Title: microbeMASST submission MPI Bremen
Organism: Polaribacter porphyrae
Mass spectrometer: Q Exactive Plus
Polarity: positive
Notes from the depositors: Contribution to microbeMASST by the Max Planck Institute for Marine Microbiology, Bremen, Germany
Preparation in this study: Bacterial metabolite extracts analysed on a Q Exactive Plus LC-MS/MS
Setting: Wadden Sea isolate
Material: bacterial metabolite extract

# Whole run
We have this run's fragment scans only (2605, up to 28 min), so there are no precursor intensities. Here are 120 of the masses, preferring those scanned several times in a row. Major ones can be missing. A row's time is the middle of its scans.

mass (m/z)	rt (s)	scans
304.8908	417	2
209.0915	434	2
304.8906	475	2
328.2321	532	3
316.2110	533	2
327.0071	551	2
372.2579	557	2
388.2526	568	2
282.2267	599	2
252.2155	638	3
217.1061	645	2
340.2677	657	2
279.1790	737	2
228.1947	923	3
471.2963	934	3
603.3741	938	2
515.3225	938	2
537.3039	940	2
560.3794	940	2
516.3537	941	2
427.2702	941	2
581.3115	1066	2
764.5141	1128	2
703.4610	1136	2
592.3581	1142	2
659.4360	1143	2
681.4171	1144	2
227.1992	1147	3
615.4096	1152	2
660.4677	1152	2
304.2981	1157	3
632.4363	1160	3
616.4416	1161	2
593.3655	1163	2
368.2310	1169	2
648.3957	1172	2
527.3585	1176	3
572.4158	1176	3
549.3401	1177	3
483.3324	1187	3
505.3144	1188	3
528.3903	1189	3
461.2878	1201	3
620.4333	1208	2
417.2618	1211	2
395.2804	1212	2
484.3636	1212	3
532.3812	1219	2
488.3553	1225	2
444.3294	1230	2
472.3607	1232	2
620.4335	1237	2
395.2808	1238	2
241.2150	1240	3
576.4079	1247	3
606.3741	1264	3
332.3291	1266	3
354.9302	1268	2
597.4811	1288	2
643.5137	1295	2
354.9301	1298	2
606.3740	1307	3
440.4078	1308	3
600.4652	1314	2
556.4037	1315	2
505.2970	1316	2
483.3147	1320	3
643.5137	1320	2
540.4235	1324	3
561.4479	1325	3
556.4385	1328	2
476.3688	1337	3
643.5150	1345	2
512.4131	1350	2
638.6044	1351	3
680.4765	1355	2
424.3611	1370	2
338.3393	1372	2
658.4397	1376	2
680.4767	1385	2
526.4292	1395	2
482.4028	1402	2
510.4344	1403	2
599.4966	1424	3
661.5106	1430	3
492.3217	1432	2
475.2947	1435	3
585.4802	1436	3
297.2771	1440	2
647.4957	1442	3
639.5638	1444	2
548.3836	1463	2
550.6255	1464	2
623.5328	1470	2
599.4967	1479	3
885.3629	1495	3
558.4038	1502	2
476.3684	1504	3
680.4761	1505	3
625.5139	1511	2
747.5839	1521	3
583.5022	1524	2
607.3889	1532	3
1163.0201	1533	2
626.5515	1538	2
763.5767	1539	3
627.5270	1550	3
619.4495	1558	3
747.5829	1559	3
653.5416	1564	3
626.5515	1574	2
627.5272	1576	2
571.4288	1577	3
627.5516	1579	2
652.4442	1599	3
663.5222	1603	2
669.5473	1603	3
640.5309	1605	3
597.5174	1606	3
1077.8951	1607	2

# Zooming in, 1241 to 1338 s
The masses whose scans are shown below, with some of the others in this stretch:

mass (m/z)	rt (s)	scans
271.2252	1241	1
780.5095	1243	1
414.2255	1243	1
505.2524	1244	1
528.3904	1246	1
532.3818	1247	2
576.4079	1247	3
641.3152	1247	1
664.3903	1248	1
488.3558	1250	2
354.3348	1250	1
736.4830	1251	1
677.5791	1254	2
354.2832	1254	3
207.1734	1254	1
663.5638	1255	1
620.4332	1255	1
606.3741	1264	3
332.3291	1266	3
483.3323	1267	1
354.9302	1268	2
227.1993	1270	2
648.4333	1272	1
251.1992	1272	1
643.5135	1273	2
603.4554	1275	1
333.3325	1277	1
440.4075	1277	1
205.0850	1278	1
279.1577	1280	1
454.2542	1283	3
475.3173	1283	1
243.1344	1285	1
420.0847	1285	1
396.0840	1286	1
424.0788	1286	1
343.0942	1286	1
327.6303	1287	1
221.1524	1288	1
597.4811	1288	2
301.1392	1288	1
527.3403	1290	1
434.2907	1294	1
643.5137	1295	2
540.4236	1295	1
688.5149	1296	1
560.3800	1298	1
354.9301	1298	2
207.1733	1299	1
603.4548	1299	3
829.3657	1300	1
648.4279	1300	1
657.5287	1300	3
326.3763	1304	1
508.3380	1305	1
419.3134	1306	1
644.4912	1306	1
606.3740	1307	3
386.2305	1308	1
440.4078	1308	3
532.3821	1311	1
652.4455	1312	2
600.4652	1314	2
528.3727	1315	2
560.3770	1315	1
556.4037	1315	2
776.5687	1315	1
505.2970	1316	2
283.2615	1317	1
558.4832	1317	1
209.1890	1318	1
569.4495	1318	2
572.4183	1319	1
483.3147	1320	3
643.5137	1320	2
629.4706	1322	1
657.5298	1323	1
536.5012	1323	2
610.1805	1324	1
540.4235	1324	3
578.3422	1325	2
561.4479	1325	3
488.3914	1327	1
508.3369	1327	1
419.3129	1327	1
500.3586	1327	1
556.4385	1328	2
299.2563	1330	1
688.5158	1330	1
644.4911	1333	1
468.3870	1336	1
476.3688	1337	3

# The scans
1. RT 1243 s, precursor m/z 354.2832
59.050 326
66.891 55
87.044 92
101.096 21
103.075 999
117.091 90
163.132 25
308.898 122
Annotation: Likely formula C17H36O6 ([M+NH4]+, ion C17H40NO6+). Likely class: Organooxygen compounds.
Chance of each structure for C17H36O6 [M+NH4]+: CCCCOCCOCCOCOCCOCCOCCCC (0.33); something else (0.67)
Peak formulas, by exact mass: 59.050 = C3H7O+; 87.044 = C4H7O2+; 103.075 = C5H11O2+; 117.091 = C6H13O2+

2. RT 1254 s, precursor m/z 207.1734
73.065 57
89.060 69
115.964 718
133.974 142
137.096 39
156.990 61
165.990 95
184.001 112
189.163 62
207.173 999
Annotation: Ion formula probably C14H23O+. The call may need more than this one scan.

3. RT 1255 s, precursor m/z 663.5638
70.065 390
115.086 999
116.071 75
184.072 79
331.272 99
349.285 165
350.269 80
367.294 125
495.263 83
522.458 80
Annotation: Tentatively CCCCCCC=CC(CCCCCCC(=O)NC(CCCN)C(=O)O)OC(=O)CCCCCCCC=CCCCCCCCCC or a related isomer (C40H74N2O5, [M+H]+).
Chance of each structure for C40H74N2O5 [M+H]+: CCCCCCC=CC(CCCCCCC(=O)NC(CCCN)C(=O)O)OC(=O)CCCCCCCC=CCCCCCCCCC (0.41); CCCC=CCC=CCCCCCCCC(=O)OC(CCCCCCCCCC)CCCCCCCC(=O)NC(CCCN)C(=O)O (0.03); CCCCCCC=CCC=CCCCCCCCCCC(=O)OC(CCCCCC)CCCCCCC(=O)NC(CCCN)C(=O)O (0.03); something else (0.53)
Peak formulas, by exact mass: 70.065 = C4H8N+; 115.086 = C5H11N2O+; 116.071 = C5H10NO2+; 349.285 = C21H37N2O2+; 350.269 = C21H36NO3+; 367.294 = C21H39N2O3+

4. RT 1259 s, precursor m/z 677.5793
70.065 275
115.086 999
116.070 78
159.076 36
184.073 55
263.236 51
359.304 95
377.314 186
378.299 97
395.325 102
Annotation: Likely formula C41H76N2O5 ([M+H]+, ion C41H77N2O5+). Likely class: Carboxylic acids and derivatives.
Chance of each structure for C41H76N2O5 [M+H]+: CCCCCCCCC=CCCCCCCCC(=O)OC(C=CCCCCCCCC)CCCCCCC(=O)NC(CCCN)C(=O)O (0.06); CCCCCCCCC=CCCCCCCCC(=O)OC(CCCCCC=CCCCCCCCC)CC(=O)NC(CCCN)C(=O)O (in silico) (0.05); something else (0.89)
Peak formulas, by exact mass: 70.065 = C4H8N+; 115.086 = C5H11N2O+; 116.070 = C5H10NO2+; 263.236 = C18H31O+; 359.304 = C23H39N2O+; 378.299 = C23H40NO3+; 395.325 = C23H43N2O3+

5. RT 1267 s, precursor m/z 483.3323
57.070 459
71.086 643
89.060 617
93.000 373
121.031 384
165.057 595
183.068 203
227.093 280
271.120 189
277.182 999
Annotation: Small ions: 89.060 C4H9O2+, 71.086 C5H11+. No confident formula. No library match.

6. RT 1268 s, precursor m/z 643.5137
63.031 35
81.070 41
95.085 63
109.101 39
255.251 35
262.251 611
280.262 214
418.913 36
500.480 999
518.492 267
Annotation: Tentatively CCCCCCCCCC=CCCC=CC(O)C(COP(=O)(O)CCN)NC(=O)CCCCCCCCCCCCCCC or a related isomer (C36H71N2O5P, [M+H]+).
Chance of each structure for C36H71N2O5P [M+H]+: CCCCCCCCCC=CCCC=CC(O)C(COP(=O)(O)CCN)NC(=O)CCCCCCCCCCCCCCC (0.31); something else (0.69)
Peak formulas, by exact mass: 81.070 = C6H9+; 95.085 = C7H11+; 262.251 = C18H32N+; 280.262 = C18H34NO+; 500.480 = C34H62NO+; 518.492 = C34H64NO2+

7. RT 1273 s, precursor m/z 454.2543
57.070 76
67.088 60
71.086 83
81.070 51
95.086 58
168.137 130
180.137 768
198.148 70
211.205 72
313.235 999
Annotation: Ion formula C20H41NO8P+; adduct and structure open.

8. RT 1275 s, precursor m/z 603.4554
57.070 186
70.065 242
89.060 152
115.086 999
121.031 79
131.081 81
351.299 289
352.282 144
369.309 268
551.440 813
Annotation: Small ions: 131.081 C5H11N2O2+, 115.086 C5H11N2O+, 89.060 C4H9O2+, 70.065 C4H8N+. No confident formula. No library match.

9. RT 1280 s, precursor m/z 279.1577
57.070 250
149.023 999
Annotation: Tentatively Dibutyl phthalate, CCCCOC(=O)c1ccccc1C(=O)OCCCC or a related isomer (C16H22O4, [M+H]+). Likely class: Benzene and substituted derivatives.
Peak formulas, by exact mass: 57.070 = C4H9+; 149.023 = C8H5O3+

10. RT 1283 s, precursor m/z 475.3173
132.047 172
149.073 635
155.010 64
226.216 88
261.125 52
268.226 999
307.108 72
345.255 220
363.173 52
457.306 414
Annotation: Ion formula probably C24H47N2O5S+.
Chance of each structure for C24H46N2O5S [M+H]+: CCC(C)CCCCCCCCC(=O)N(CCC(=O)NCCS)C(=O)C(O)C(C)(C)CO (0.17); something else (0.83)
Peak formulas, by exact mass: 132.047 = C5H10NOS+; 149.073 = C5H13N2OS+; 226.216 = C14H28NO+; 268.226 = C16H30NO2+

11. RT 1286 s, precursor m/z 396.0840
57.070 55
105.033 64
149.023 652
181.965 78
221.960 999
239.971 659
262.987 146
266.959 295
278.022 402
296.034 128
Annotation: Likely inorganic or metal-containing ion.

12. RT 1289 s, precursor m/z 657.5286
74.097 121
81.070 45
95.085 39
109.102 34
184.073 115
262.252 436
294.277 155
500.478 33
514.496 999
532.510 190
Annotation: Ion formula probably C37H74N2O5P+.
Chance of each structure for C37H73N2O5P [M+H]+: CCCCCCCCCC=CCCC=CC(O)C(COP(=O)(O)CCN)NC(=O)CCCCCCCCCCCCCCCC (in silico) (0.16); something else (0.84)
Peak formulas, by exact mass: 74.097 = C4H12N+; 81.070 = C6H9+; 184.073 = C5H15NO4P+; 262.252 = C18H32N+; 514.496 = C35H64NO+

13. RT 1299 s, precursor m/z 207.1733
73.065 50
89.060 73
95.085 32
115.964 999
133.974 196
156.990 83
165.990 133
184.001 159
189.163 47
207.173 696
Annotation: Ion formula probably C14H23O+. The call may need more than this one scan. Much of the strong signal is not assigned to this ion.

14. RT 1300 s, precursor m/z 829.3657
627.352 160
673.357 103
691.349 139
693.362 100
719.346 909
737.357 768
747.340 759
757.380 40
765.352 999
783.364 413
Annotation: Losses from the precursor: CH2O2 to 783.364, CH2O2 + H2O to 765.352. No confident formula. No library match.

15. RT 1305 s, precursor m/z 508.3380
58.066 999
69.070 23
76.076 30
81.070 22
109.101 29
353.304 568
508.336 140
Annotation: Ion formula probably C25H51NO7P+. This ion alone may not settle the call.
Peak formulas, by exact mass: 58.066 = C3H8N+; 353.304 = C22H41O3+; 508.336 = precursor

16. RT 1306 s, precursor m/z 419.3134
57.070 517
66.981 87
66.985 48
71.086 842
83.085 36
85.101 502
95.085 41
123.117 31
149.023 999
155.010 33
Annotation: Small ions: 85.101 C6H13+, 71.086 C5H11+. No confident formula. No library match.

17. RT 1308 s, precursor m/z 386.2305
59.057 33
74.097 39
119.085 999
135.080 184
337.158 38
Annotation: Ion formula probably C23H32NO4+.
Peak formulas, by exact mass: 119.085 = C9H11+; 135.080 = C9H11O+

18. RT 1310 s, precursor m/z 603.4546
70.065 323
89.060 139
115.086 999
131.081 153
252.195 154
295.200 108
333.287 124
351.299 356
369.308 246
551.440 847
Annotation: Small ions: 131.081 C5H11N2O2+, 115.086 C5H11N2O+, 89.060 C4H9O2+, 70.065 C4H8N+. No confident formula. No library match.

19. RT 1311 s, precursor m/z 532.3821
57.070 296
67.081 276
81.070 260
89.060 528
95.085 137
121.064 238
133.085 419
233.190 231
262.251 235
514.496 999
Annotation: Ion formula C28H54NO8+; adduct and structure open. Likely class: Benzene and substituted derivatives.
Peak formulas, by exact mass: 57.070 = C4H9+; 81.070 = C6H9+; 95.085 = C7H11+; 121.064 = C8H9O+; 233.190 = C16H25O+; 262.251 = C18H32N+

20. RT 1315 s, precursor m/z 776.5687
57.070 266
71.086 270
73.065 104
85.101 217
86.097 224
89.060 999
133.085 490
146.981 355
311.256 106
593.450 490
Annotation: Ion formula probably C38H82NO14+.
Peak formulas, by exact mass: 57.070 = C4H9+; 71.086 = C5H11+; 73.065 = C4H9O+; 85.101 = C6H13+; 89.060 = C4H9O2+; 133.085 = C6H13O3+; 311.256 = C19H35O3+

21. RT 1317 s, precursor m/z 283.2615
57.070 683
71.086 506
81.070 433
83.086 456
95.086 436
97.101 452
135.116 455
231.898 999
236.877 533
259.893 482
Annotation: Ion formula C18H35O2+; adduct and structure open. May be an in-source fragment.
Peak formulas, by exact mass: 57.070 = C4H9+; 71.086 = C5H11+; 81.070 = C6H9+; 83.086 = C6H11+; 95.086 = C7H11+; 97.101 = C7H13+; 135.116 = C10H15+

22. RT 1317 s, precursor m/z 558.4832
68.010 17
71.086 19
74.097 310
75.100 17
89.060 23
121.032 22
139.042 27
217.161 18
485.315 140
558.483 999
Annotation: A weak lead: Cer 34:2;O2, C34H65NO3, [M+Na]+. This ion alone may not settle the call.
Peak formulas, by exact mass: 68.010 = CH3NNaO+; 71.086 = C5H11+; 74.097 = C4H12N+; 558.483 = precursor

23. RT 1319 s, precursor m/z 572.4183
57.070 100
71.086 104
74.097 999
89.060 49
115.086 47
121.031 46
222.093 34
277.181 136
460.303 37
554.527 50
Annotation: Small ions: 74.097 C4H12N+, 71.086 C5H11+. No confident formula. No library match.

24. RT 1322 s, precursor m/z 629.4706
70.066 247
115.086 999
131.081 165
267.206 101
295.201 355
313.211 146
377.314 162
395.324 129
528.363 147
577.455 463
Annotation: Ion formula probably C34H65N2O8+.
Peak formulas, by exact mass: 70.066 = C4H8N+; 115.086 = C5H11N2O+; 131.081 = C5H11N2O2+; 267.206 = C15H27N2O2+; 295.201 = C16H27N2O3+; 313.211 = C16H29N2O4+; 528.363 = C29H52O8+•

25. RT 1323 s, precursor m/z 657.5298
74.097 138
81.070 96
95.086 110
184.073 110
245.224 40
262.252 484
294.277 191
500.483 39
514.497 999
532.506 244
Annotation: Ion formula probably C37H74N2O5P+.
Chance of each structure for C37H73N2O5P [M+H]+: CCCCCCCCCC=CCCC=CC(O)C(COP(=O)(O)CCN)NC(=O)CCCCCCCCCCCCCCCC (in silico) (0.16); something else (0.84)
Peak formulas, by exact mass: 74.097 = C4H12N+; 81.070 = C6H9+; 95.086 = C7H11+; 184.073 = C5H15NO4P+; 262.252 = C18H32N+; 514.497 = C35H64NO+; 532.506 = C35H66NO2+

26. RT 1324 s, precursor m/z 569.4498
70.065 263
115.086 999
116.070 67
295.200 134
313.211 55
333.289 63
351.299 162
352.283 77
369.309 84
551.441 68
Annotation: Likely formula C32H60N2O6 ([M+H]+, ion C32H61N2O6+). Likely class: Carboxylic acids and derivatives.
Peak formulas, by exact mass: 70.065 = C4H8N+; 115.086 = C5H11N2O+; 116.070 = C5H10NO2+; 295.200 = C16H27N2O3+; 313.211 = C16H29N2O4+; 333.289 = C21H37N2O+; 351.299 = C21H39N2O2+; 369.309 = C21H41N2O3+; 551.441 = C32H59N2O5+

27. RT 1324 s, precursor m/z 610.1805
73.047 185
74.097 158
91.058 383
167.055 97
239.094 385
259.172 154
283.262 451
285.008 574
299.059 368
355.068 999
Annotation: Likely siloxane background ion.

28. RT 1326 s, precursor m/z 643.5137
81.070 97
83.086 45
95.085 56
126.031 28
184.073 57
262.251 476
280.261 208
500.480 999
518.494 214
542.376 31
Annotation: Tentatively CCCCCCCCCC=CCCC=CC(O)C(COP(=O)(O)CCN)NC(=O)CCCCCCCCCCCCCCC or a related isomer (C36H71N2O5P, [M+H]+). Likely class: Sphingolipids.
Chance of each structure for C36H71N2O5P [M+H]+: CCCCCCCCCC=CCCC=CC(O)C(COP(=O)(O)CCN)NC(=O)CCCCCCCCCCCCCCC (0.31); something else (0.69)
Peak formulas, by exact mass: 81.070 = C6H9+; 83.086 = C6H11+; 95.085 = C7H11+; 184.073 = C5H15NO4P+; 262.251 = C18H32N+; 500.480 = C34H62NO+; 518.494 = C34H64NO2+

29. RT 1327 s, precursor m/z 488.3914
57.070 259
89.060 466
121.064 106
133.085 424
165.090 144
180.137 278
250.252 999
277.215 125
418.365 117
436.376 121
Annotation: Tentative formulas, best first: C27H54NO6+, score 0.65. Under C27H54NO6+: assigned ions: 250.252 C17H32N+, 180.137 C11H18NO+, 165.090 C10H13O2+, 121.064 C8H9O+, 57.070 C4H9+. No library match.

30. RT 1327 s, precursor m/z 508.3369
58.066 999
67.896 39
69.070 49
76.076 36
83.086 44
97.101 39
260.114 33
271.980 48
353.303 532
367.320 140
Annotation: Likely formula C25H50NO7P ([M+H]+, ion C25H51NO7P+). Likely class: Glycerophospholipids. This ion alone may not settle the call.
Peak formulas, by exact mass: 58.066 = C3H8N+; 69.070 = C5H9+; 83.086 = C6H11+; 367.320 = C23H43O3+

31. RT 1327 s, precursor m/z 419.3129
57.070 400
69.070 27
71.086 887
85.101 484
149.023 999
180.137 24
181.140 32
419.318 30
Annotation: Tentative formulas, best first: C26H43O4+, score 0.84. The first would be C26H42O4 as [M+H]+. Under C26H43O4+: fragments: 149.023 C8H5O3+, 85.101 C6H13+, 71.086 C5H11+, 57.070 C4H9+. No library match.

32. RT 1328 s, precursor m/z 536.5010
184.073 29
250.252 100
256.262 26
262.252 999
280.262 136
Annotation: Likely formula C34H65NO3 ([M+H]+, ion C34H66NO3+). Likely class: Sphingolipids.
Peak formulas, by exact mass: 250.252 = C17H32N+; 262.252 = C18H32N+; 280.262 = C18H34NO+

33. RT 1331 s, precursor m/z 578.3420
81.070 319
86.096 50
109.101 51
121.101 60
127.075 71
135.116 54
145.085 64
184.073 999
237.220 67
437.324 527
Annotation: Ion formula C28H53NO9P+; adduct and structure open. Likely class: Glycerophospholipids.
Peak formulas, by exact mass: 81.070 = C6H9+; 86.096 = C5H12N+; 109.101 = C8H13+; 121.101 = C9H13+; 127.075 = C7H11O2+; 135.116 = C10H15+; 145.085 = C7H13O3+; 184.073 = C5H15NO4P+; 237.220 = C16H29O+; 437.324 = C26H45O5+

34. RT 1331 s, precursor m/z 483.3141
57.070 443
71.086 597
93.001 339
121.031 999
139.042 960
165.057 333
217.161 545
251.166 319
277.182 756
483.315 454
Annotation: Ion formula probably C24H51O5S2+.
Chance of each structure for C24H50O5S2 [M+H]+: CCCCC(CC)COCCS(=O)CCOCCS(=O)CCOCC(CC)CCCC (in silico) (0.09); CCCCCCCCOCCS(=O)CCOCCS(=O)CCOCCCCCCCC (in silico) (0.03); something else (0.88)
Peak formulas, by exact mass: 57.070 = C4H9+; 71.086 = C5H11+; 93.001 = C2H5O2S+; 121.031 = C4H9O2S+; 139.042 = C4H11O3S+; 165.057 = C6H13O3S+; 217.161 = C12H25OS+; 251.166 = C12H27O3S+; 277.182 = C14H29O3S+; 483.315 = precursor

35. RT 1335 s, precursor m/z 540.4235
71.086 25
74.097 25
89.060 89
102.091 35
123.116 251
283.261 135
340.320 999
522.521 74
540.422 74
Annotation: Likely formula C31H57NO6 ([M+H]+, ion C31H58NO6+). Likely class: Fatty Acyls.
Chance of each structure for C31H57NO6 [M+H]+: CCCCCCCCCCCCCCCC(=O)OCCN1C(C)(C)CC(OC(=O)CCC(=O)O)CC1(C)C (in silico) (0.22); something else (0.78)
Peak formulas, by exact mass: 123.116 = C9H15+; 340.320 = C21H42NO2+; 540.422 = precursor

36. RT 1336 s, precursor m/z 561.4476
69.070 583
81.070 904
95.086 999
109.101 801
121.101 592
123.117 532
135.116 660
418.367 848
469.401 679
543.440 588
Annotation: Likely formula C35H60O5 ([M+H]+, ion C35H61O5+).
Peak formulas, by exact mass: 69.070 = C5H9+; 81.070 = C6H9+; 95.086 = C7H11+; 109.101 = C8H13+; 121.101 = C9H13+; 123.117 = C9H15+; 135.116 = C10H15+; 543.440 = C35H59O4+

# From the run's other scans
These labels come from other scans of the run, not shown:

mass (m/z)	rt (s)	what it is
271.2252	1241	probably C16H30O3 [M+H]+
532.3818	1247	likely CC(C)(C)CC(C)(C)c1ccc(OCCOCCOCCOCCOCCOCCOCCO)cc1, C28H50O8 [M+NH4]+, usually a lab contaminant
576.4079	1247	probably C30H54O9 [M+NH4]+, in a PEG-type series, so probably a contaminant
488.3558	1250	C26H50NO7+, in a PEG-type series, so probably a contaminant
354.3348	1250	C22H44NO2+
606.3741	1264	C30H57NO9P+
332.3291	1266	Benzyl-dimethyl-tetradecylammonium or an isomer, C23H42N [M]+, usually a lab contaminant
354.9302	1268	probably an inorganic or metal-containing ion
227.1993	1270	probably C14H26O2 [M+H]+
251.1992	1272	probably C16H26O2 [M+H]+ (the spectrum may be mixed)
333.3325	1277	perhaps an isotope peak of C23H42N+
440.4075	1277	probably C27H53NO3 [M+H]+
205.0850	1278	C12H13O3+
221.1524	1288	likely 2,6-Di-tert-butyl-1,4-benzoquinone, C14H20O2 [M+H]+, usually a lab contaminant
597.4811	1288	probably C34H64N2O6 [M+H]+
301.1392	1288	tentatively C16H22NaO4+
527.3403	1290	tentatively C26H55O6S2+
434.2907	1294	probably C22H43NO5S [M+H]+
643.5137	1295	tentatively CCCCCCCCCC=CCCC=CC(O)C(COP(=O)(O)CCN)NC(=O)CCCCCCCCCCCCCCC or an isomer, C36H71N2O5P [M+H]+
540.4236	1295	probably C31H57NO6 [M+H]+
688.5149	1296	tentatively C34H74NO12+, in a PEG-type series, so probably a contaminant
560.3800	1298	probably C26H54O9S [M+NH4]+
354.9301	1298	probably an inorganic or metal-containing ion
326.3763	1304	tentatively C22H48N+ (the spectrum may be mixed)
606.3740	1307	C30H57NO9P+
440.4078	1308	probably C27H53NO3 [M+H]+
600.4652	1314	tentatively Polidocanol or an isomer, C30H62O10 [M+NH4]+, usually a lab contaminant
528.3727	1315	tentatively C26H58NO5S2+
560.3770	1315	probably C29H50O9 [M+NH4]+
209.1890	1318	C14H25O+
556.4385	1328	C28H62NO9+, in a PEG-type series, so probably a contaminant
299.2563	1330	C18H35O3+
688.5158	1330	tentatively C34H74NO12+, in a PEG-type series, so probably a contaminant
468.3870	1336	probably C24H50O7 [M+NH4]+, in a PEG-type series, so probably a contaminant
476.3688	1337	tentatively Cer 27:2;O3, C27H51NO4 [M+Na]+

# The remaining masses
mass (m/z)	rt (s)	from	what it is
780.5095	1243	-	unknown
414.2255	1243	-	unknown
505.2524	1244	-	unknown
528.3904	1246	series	probably a PEG-type polymer or detergent, one of a series with steps of C2H4O
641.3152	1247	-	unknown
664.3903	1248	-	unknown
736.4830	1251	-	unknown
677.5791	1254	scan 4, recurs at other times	probably C41H76N2O5 [M+H]+ (perhaps background, or a peak's tail)
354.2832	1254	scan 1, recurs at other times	probably C17H36O6 [M+NH4]+ (perhaps background, or a peak's tail)
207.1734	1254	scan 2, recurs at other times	tentatively C14H23O+ (perhaps background, or a peak's tail)
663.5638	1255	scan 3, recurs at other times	tentatively CCCCCCC=CC(CCCCCCC(=O)NC(CCCN)C(=O)O)OC(=O)CCCCCCCC=CCCCCCCCCC or an isomer, C40H74N2O5 [M+H]+ (perhaps background, or a peak's tail)
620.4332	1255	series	probably a PEG-type polymer or detergent, one of a series with steps of C2H4O
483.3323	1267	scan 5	unknown
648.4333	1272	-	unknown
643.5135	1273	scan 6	tentatively CCCCCCCCCC=CCCC=CC(O)C(COP(=O)(O)CCN)NC(=O)CCCCCCCCCCCCCCC or an isomer, C36H71N2O5P [M+H]+
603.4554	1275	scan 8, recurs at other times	unknown (perhaps background, or a peak's tail)
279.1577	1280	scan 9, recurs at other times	tentatively Dibutyl phthalate or an isomer, C16H22O4 [M+H]+, usually a lab contaminant (perhaps background, or a peak's tail)
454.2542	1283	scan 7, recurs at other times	probably C20H41NO8P+ (perhaps background, or a peak's tail)
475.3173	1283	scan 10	tentatively C24H47N2O5S+
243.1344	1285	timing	probably [M+Na]+ of the molecule that gives 221.1524 (likely 2,6-Di-tert-butyl-1,4-benzoquinone), usually a lab contaminant
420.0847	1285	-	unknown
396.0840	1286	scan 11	probably an inorganic or metal-containing ion
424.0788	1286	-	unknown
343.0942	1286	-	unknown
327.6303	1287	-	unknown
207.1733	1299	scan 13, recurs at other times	tentatively C14H23O+ (the spectrum may be mixed) (perhaps background, or a peak's tail)
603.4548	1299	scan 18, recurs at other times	unknown (perhaps background, or a peak's tail)
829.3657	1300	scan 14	unknown
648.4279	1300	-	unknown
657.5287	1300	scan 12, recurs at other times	tentatively C37H74N2O5P+ (perhaps background, or a peak's tail)
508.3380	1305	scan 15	tentatively C25H51NO7P+
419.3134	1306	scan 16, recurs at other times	unknown (perhaps background, or a peak's tail)
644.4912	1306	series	probably a PEG-type polymer or detergent, one of a series with steps of C2H4O
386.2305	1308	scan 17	tentatively C23H32NO4+
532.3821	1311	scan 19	C28H54NO8+
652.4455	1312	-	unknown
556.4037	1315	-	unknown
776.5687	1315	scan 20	tentatively C38H82NO14+
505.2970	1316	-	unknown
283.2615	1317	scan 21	C18H35O2+
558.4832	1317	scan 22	tentatively Cer 34:2;O2, C34H65NO3 [M+Na]+
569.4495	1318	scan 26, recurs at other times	probably C32H60N2O6 [M+H]+ (perhaps background, or a peak's tail)
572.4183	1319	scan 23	unknown
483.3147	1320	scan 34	tentatively C24H51O5S2+
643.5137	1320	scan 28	tentatively CCCCCCCCCC=CCCC=CC(O)C(COP(=O)(O)CCN)NC(=O)CCCCCCCCCCCCCCC or an isomer, C36H71N2O5P [M+H]+
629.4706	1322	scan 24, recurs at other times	tentatively C34H65N2O8+ (perhaps background, or a peak's tail)
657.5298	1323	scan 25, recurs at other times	tentatively C37H74N2O5P+ (perhaps background, or a peak's tail)
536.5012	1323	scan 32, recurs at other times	probably C34H65NO3 [M+H]+ (perhaps background, or a peak's tail)
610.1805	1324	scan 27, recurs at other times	probably a siloxane background ion (perhaps background, or a peak's tail)
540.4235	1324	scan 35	probably C31H57NO6 [M+H]+
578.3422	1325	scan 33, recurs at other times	C28H53NO9P+ (perhaps background, or a peak's tail)
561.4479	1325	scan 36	probably C35H60O5 [M+H]+
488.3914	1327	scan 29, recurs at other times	unknown (perhaps background, or a peak's tail)
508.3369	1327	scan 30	probably C25H50NO7P [M+H]+
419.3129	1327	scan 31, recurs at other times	unknown (perhaps background, or a peak's tail)
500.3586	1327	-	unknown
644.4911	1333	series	probably a PEG-type polymer or detergent, one of a series with steps of C2H4O

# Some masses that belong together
- At 1288 s, 2 masses probably come from one molecule, likely 2,6-Di-tert-butyl-1,4-benzoquinone (C14H20O2), usually a lab contaminant: 221.1524 [M+H]+ and 243.1344 [M+Na]+.